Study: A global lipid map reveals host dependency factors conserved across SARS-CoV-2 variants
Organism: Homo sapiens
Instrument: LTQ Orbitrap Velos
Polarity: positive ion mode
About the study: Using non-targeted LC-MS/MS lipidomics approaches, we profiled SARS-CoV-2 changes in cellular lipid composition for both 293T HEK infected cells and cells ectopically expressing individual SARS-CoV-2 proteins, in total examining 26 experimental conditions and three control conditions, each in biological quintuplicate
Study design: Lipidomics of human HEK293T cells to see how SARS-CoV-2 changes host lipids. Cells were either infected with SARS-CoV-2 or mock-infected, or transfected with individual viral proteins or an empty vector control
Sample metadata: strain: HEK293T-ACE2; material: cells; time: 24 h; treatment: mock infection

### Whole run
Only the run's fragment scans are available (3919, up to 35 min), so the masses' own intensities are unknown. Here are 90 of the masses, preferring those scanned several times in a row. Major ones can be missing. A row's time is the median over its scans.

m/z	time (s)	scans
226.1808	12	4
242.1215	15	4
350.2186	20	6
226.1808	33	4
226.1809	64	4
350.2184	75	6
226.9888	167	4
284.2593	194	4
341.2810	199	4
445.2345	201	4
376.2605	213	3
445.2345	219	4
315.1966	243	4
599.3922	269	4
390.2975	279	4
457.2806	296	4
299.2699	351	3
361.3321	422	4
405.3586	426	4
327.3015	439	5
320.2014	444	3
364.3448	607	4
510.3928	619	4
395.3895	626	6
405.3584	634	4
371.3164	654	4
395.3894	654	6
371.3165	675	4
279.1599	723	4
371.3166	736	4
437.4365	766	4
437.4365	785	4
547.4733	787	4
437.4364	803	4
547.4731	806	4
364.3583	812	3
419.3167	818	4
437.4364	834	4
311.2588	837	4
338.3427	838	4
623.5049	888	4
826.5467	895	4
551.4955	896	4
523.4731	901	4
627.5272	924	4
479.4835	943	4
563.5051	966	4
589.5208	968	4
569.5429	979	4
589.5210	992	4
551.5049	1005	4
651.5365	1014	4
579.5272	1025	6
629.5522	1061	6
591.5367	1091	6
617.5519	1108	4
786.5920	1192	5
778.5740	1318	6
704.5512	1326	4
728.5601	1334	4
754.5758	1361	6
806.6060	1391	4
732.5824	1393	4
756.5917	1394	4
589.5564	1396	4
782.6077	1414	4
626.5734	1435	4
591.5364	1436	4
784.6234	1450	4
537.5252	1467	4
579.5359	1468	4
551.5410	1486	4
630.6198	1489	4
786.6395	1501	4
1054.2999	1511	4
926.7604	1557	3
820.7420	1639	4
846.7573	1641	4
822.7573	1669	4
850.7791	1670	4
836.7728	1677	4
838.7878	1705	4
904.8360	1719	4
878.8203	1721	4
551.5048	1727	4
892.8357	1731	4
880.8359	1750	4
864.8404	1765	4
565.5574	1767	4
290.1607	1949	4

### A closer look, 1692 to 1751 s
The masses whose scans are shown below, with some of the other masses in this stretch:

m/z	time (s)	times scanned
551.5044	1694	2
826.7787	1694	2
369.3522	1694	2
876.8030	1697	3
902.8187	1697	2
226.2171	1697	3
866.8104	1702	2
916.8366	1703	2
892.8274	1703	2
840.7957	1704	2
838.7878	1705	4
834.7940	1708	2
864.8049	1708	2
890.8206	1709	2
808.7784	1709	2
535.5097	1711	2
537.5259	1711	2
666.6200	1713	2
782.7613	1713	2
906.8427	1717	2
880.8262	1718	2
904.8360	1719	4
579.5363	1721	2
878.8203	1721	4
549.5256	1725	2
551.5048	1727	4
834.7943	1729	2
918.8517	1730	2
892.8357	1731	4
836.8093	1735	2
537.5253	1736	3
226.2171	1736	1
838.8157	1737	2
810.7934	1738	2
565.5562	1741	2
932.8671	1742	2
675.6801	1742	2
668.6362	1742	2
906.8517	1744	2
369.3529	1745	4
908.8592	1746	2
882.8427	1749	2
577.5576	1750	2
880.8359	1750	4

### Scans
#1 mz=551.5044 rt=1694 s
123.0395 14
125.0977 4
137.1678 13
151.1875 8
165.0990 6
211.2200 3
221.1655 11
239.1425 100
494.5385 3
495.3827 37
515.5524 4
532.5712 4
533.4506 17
Ion formula C35H67O4+; adduct and structure open. This scan alone may not settle the call.

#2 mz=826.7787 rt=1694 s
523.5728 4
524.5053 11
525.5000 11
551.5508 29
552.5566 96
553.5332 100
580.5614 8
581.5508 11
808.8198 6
Tentative composition C51H102NO6+. The selected precursor is its M+2 isotope peak.

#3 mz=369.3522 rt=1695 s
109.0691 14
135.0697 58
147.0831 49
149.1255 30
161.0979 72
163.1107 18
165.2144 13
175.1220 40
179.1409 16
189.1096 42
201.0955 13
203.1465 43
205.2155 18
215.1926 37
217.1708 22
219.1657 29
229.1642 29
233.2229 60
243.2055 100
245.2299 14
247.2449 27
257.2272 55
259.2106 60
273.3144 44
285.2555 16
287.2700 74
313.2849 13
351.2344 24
Ion formula C27H45+; adduct and structure open. This scan alone may not settle the call. Some main peaks are unassigned, so the spectrum may be mixed.

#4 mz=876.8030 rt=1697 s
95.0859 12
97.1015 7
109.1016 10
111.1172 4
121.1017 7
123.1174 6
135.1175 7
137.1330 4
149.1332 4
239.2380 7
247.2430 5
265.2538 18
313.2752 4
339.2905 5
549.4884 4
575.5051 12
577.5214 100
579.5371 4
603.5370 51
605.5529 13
triacylglycerol; TG 52:2; C55H102O6; [M+NH4]+.
Assigned peaks: 95.0859 C7H11+; 97.1015 C7H13+; 109.1016 C8H13+; 111.1172 C8H15+; 121.1017 C9H13+; 123.1174 C9H15+; 135.1175 C10H15+; 239.2380 C16H31O+; 247.2430 C18H31+; 265.2538 C18H33O+; 339.2905 C21H39O3+; 575.5051 C37H67O4+; 577.5214 C37H69O4+; 579.5371 C37H71O4+; 603.5370 C39H71O4+; 605.5529 C39H73O4+

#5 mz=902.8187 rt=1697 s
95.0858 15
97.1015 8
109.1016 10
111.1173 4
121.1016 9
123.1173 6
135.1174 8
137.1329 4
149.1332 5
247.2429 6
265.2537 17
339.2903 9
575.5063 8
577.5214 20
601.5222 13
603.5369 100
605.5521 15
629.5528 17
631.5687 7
Level 3: TG 54:3 | C57H104O6 | [M+NH4]+.
Assigned peaks: 95.0858 C7H11+; 97.1015 C7H13+; 109.1016 C8H13+; 111.1173 C8H15+; 121.1016 C9H13+; 123.1173 C9H15+; 135.1174 C10H15+; 149.1332 C11H17+; 247.2429 C18H31+; 265.2537 C18H33O+; 339.2903 C21H39O3+; 575.5063 C37H67O4+; 577.5214 C37H69O4+; 601.5222 C39H69O4+; 603.5369 C39H71O4+; 605.5521 C39H73O4+; 629.5528 C41H73O4+; 631.5687 C41H75O4+

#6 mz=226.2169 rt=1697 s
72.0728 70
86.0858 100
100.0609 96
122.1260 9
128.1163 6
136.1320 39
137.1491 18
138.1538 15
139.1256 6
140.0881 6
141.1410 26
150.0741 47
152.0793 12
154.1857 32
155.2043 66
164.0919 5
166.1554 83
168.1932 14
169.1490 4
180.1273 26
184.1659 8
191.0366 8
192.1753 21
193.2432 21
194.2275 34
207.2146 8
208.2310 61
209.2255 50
Tentative composition C14H28NO+. This scan alone may not settle the call. Some main peaks are unassigned, so the spectrum may be mixed.

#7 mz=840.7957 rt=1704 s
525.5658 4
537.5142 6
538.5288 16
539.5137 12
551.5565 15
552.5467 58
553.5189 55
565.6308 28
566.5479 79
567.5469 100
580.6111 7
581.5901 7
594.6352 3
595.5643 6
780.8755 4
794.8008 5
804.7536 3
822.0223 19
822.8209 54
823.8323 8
Tentative composition C52H104NO6+. The selected precursor is its M+2 isotope peak.

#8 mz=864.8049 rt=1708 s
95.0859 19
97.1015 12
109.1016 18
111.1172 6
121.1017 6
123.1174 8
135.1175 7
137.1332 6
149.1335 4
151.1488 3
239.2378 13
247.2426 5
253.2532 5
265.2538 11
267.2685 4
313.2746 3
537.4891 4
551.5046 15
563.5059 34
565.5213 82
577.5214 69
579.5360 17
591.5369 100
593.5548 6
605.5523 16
Lipid: TG 51:1 (C54H102O6, [M+NH4]+).
Assigned peaks: 95.0859 C7H11+; 97.1015 C7H13+; 109.1016 C8H13+; 111.1172 C8H15+; 121.1017 C9H13+; 123.1174 C9H15+; 135.1175 C10H15+; 137.1332 C10H17+; 239.2378 C16H31O+; 247.2426 C18H31+; 253.2532 C17H33O+; 265.2538 C18H33O+; 537.4891 C34H65O4+; 551.5046 C35H67O4+; 563.5059 C36H67O4+; 565.5213 C36H69O4+; 577.5214 C37H69O4+; 579.5360 C37H71O4+; 591.5369 C38H71O4+; 593.5548 C38H73O4+; 605.5523 C39H73O4+

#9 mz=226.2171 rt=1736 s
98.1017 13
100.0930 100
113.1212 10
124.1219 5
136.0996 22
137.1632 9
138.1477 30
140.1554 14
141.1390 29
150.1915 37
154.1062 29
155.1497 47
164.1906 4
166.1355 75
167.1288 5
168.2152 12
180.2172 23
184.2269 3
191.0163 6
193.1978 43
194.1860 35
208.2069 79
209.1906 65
Tentative composition C14H28NO+. Some main peaks are unassigned, so the spectrum may be mixed.

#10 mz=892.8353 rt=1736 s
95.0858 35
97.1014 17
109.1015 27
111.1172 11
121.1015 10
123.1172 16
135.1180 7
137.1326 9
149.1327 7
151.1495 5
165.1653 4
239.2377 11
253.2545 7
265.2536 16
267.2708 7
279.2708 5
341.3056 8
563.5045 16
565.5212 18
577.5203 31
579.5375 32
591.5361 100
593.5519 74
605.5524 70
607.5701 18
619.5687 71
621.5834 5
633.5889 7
Lipid: TG 53:1 (C56H106O6, [M+NH4]+). Sum composition; the individual chains are not resolved.
Assigned peaks: 95.0858 C7H11+; 97.1014 C7H13+; 109.1015 C8H13+; 111.1172 C8H15+; 121.1015 C9H13+; 123.1172 C9H15+; 135.1180 C10H15+; 137.1326 C10H17+; 149.1327 C11H17+; 151.1495 C11H19+; 165.1653 C12H21+; 239.2377 C16H31O+; 253.2545 C17H33O+; 265.2536 C18H33O+; 341.3056 C21H41O3+; 563.5045 C36H67O4+; 565.5212 C36H69O4+; 577.5203 C37H69O4+; 579.5375 C37H71O4+; 591.5361 C38H71O4+; 593.5519 C38H73O4+; 605.5524 C39H73O4+; 607.5701 C39H75O4+; 619.5687 C40H75O4+; 621.5834 C40H77O4+

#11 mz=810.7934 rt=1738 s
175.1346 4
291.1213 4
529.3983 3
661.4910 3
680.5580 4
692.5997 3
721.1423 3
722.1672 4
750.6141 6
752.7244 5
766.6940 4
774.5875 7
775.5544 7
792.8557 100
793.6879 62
Tentative composition C51H104NO5+. Some main peaks are unassigned, so the spectrum may be mixed.

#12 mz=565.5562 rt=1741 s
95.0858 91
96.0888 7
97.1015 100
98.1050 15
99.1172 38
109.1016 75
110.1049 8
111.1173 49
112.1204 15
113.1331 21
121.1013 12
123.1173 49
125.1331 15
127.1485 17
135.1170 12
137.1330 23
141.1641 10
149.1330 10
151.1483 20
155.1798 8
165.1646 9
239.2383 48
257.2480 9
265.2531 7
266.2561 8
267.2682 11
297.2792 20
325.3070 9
Tentative formulas, best first: C37H73O3+ 0.83. The first would be C37H72O3 as [M+H]+. If C37H73O3+: assigned ions: 297.2792 C19H37O2+, 267.2682 C18H35O+, 265.2531 C18H33O+, 257.2480 C16H33O2+, 239.2383 C16H31O+, 165.1646 C12H21+, 155.1798 C11H23+, 151.1483 C11H19+, 149.1330 C11H17+, 141.1641 C10H21+, 137.1330 C10H17+, 135.1170 C10H15+, 127.1485 C9H19+, 125.1331 C9H17+, 123.1173 C9H15+, 121.1013 C9H13+, 113.1331 C8H17+, 111.1173 C8H15+, 109.1016 C8H13+, 99.1172 C7H15+, 97.1015 C7H13+, 95.0858 C7H11+.

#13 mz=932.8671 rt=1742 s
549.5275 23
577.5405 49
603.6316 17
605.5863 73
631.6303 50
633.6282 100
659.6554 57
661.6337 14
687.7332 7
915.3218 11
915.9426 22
Ion formula C59H114NO6+; adduct and structure open.

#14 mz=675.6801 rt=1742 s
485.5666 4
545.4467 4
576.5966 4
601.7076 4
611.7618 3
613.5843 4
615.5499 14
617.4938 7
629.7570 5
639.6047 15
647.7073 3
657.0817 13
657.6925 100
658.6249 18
Reads as inorganic or metal-containing ion.

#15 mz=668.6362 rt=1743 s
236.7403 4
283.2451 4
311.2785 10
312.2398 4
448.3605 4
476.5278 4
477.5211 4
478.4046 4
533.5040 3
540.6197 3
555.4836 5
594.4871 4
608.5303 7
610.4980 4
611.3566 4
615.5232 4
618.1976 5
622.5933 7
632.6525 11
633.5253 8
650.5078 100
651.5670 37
Tentative composition C45H82NO2+. This scan alone may not settle the call.

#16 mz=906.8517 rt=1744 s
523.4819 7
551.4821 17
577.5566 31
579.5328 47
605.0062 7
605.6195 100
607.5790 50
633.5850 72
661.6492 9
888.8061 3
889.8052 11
Ion formula C57H112NO6+; adduct and structure open.

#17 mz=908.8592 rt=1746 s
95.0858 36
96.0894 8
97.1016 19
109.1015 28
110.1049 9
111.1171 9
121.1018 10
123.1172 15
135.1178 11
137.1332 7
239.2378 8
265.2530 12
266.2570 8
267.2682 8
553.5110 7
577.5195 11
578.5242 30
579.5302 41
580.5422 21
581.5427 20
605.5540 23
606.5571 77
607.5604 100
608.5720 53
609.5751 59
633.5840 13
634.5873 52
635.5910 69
Ion formula C57H112NO6+; adduct and structure open. The selected precursor is its M+2 isotope peak.

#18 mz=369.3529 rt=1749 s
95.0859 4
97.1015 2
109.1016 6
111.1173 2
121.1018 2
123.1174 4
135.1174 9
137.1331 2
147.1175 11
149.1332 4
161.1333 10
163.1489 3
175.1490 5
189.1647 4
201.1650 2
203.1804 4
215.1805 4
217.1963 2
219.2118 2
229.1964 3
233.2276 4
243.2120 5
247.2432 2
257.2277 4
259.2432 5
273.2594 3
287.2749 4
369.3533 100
Ion formula C27H45+; adduct and structure open.
Assigned peaks: 95.0859 C7H11+; 97.1015 C7H13+; 109.1016 C8H13+; 111.1173 C8H15+; 121.1018 C9H13+; 123.1174 C9H15+; 135.1174 C10H15+; 137.1331 C10H17+; 147.1175 C11H15+; 149.1332 C11H17+; 161.1333 C12H17+; 163.1489 C12H19+; 175.1490 C13H19+; 189.1647 C14H21+; 201.1650 C15H21+; 203.1804 C15H23+; 215.1805 C16H23+; 217.1963 C16H25+; 219.2118 C16H27+; 229.1964 C17H25+; 233.2276 C17H29+; 243.2120 C18H27+; 247.2432 C18H31+; 257.2277 C19H29+; 259.2432 C19H31+; 273.2594 C20H33+ (C7H12 lost); 287.2749 C21H35+ (C6H10 lost); 369.3533 C27H45+ (precursor)

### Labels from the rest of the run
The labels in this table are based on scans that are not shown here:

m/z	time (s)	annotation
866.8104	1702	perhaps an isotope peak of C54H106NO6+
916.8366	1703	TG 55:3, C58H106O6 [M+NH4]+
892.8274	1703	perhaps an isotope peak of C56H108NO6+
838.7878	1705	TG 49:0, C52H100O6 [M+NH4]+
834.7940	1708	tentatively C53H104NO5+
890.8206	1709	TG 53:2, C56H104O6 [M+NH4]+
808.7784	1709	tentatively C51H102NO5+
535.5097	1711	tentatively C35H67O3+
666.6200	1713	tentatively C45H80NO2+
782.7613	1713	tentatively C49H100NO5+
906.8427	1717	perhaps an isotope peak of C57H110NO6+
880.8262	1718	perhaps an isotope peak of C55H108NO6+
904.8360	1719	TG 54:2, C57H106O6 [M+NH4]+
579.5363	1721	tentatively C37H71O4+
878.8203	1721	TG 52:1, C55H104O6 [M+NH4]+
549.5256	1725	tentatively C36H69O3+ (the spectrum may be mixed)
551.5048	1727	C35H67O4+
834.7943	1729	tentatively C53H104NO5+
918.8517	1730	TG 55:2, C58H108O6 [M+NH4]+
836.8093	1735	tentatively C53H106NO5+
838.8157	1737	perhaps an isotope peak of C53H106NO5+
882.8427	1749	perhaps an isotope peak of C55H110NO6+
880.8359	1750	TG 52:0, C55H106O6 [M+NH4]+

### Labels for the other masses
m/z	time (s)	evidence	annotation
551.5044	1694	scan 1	probably C35H67O4+
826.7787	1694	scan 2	perhaps an isotope peak of C51H102NO6+
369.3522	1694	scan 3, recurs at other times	probably C27H45+ (the spectrum may be mixed) (perhaps background, or a peak's tail)
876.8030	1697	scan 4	TG 52:2, C55H102O6 [M+NH4]+
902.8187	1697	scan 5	TG 54:3, C57H104O6 [M+NH4]+
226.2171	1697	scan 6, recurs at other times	tentatively C14H28NO+ (the spectrum may be mixed) (perhaps background, or a peak's tail)
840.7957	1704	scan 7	perhaps an isotope peak of C52H104NO6+
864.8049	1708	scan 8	TG 51:1, C54H102O6 [M+NH4]+
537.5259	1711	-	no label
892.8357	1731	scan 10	TG 53:1, C56H106O6 [M+NH4]+
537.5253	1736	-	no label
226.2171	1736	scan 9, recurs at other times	tentatively C14H28NO+ (the spectrum may be mixed) (perhaps background, or a peak's tail)
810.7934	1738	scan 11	tentatively C51H104NO5+ (the spectrum may be mixed)
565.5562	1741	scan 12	no label
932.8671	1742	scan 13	probably C59H114NO6+
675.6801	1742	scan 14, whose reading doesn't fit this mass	no label
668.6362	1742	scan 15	tentatively C45H82NO2+
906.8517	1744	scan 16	probably C57H112NO6+
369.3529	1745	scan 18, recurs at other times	C27H45+ (perhaps background, or a peak's tail)
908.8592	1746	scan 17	perhaps an isotope peak of C57H112NO6+
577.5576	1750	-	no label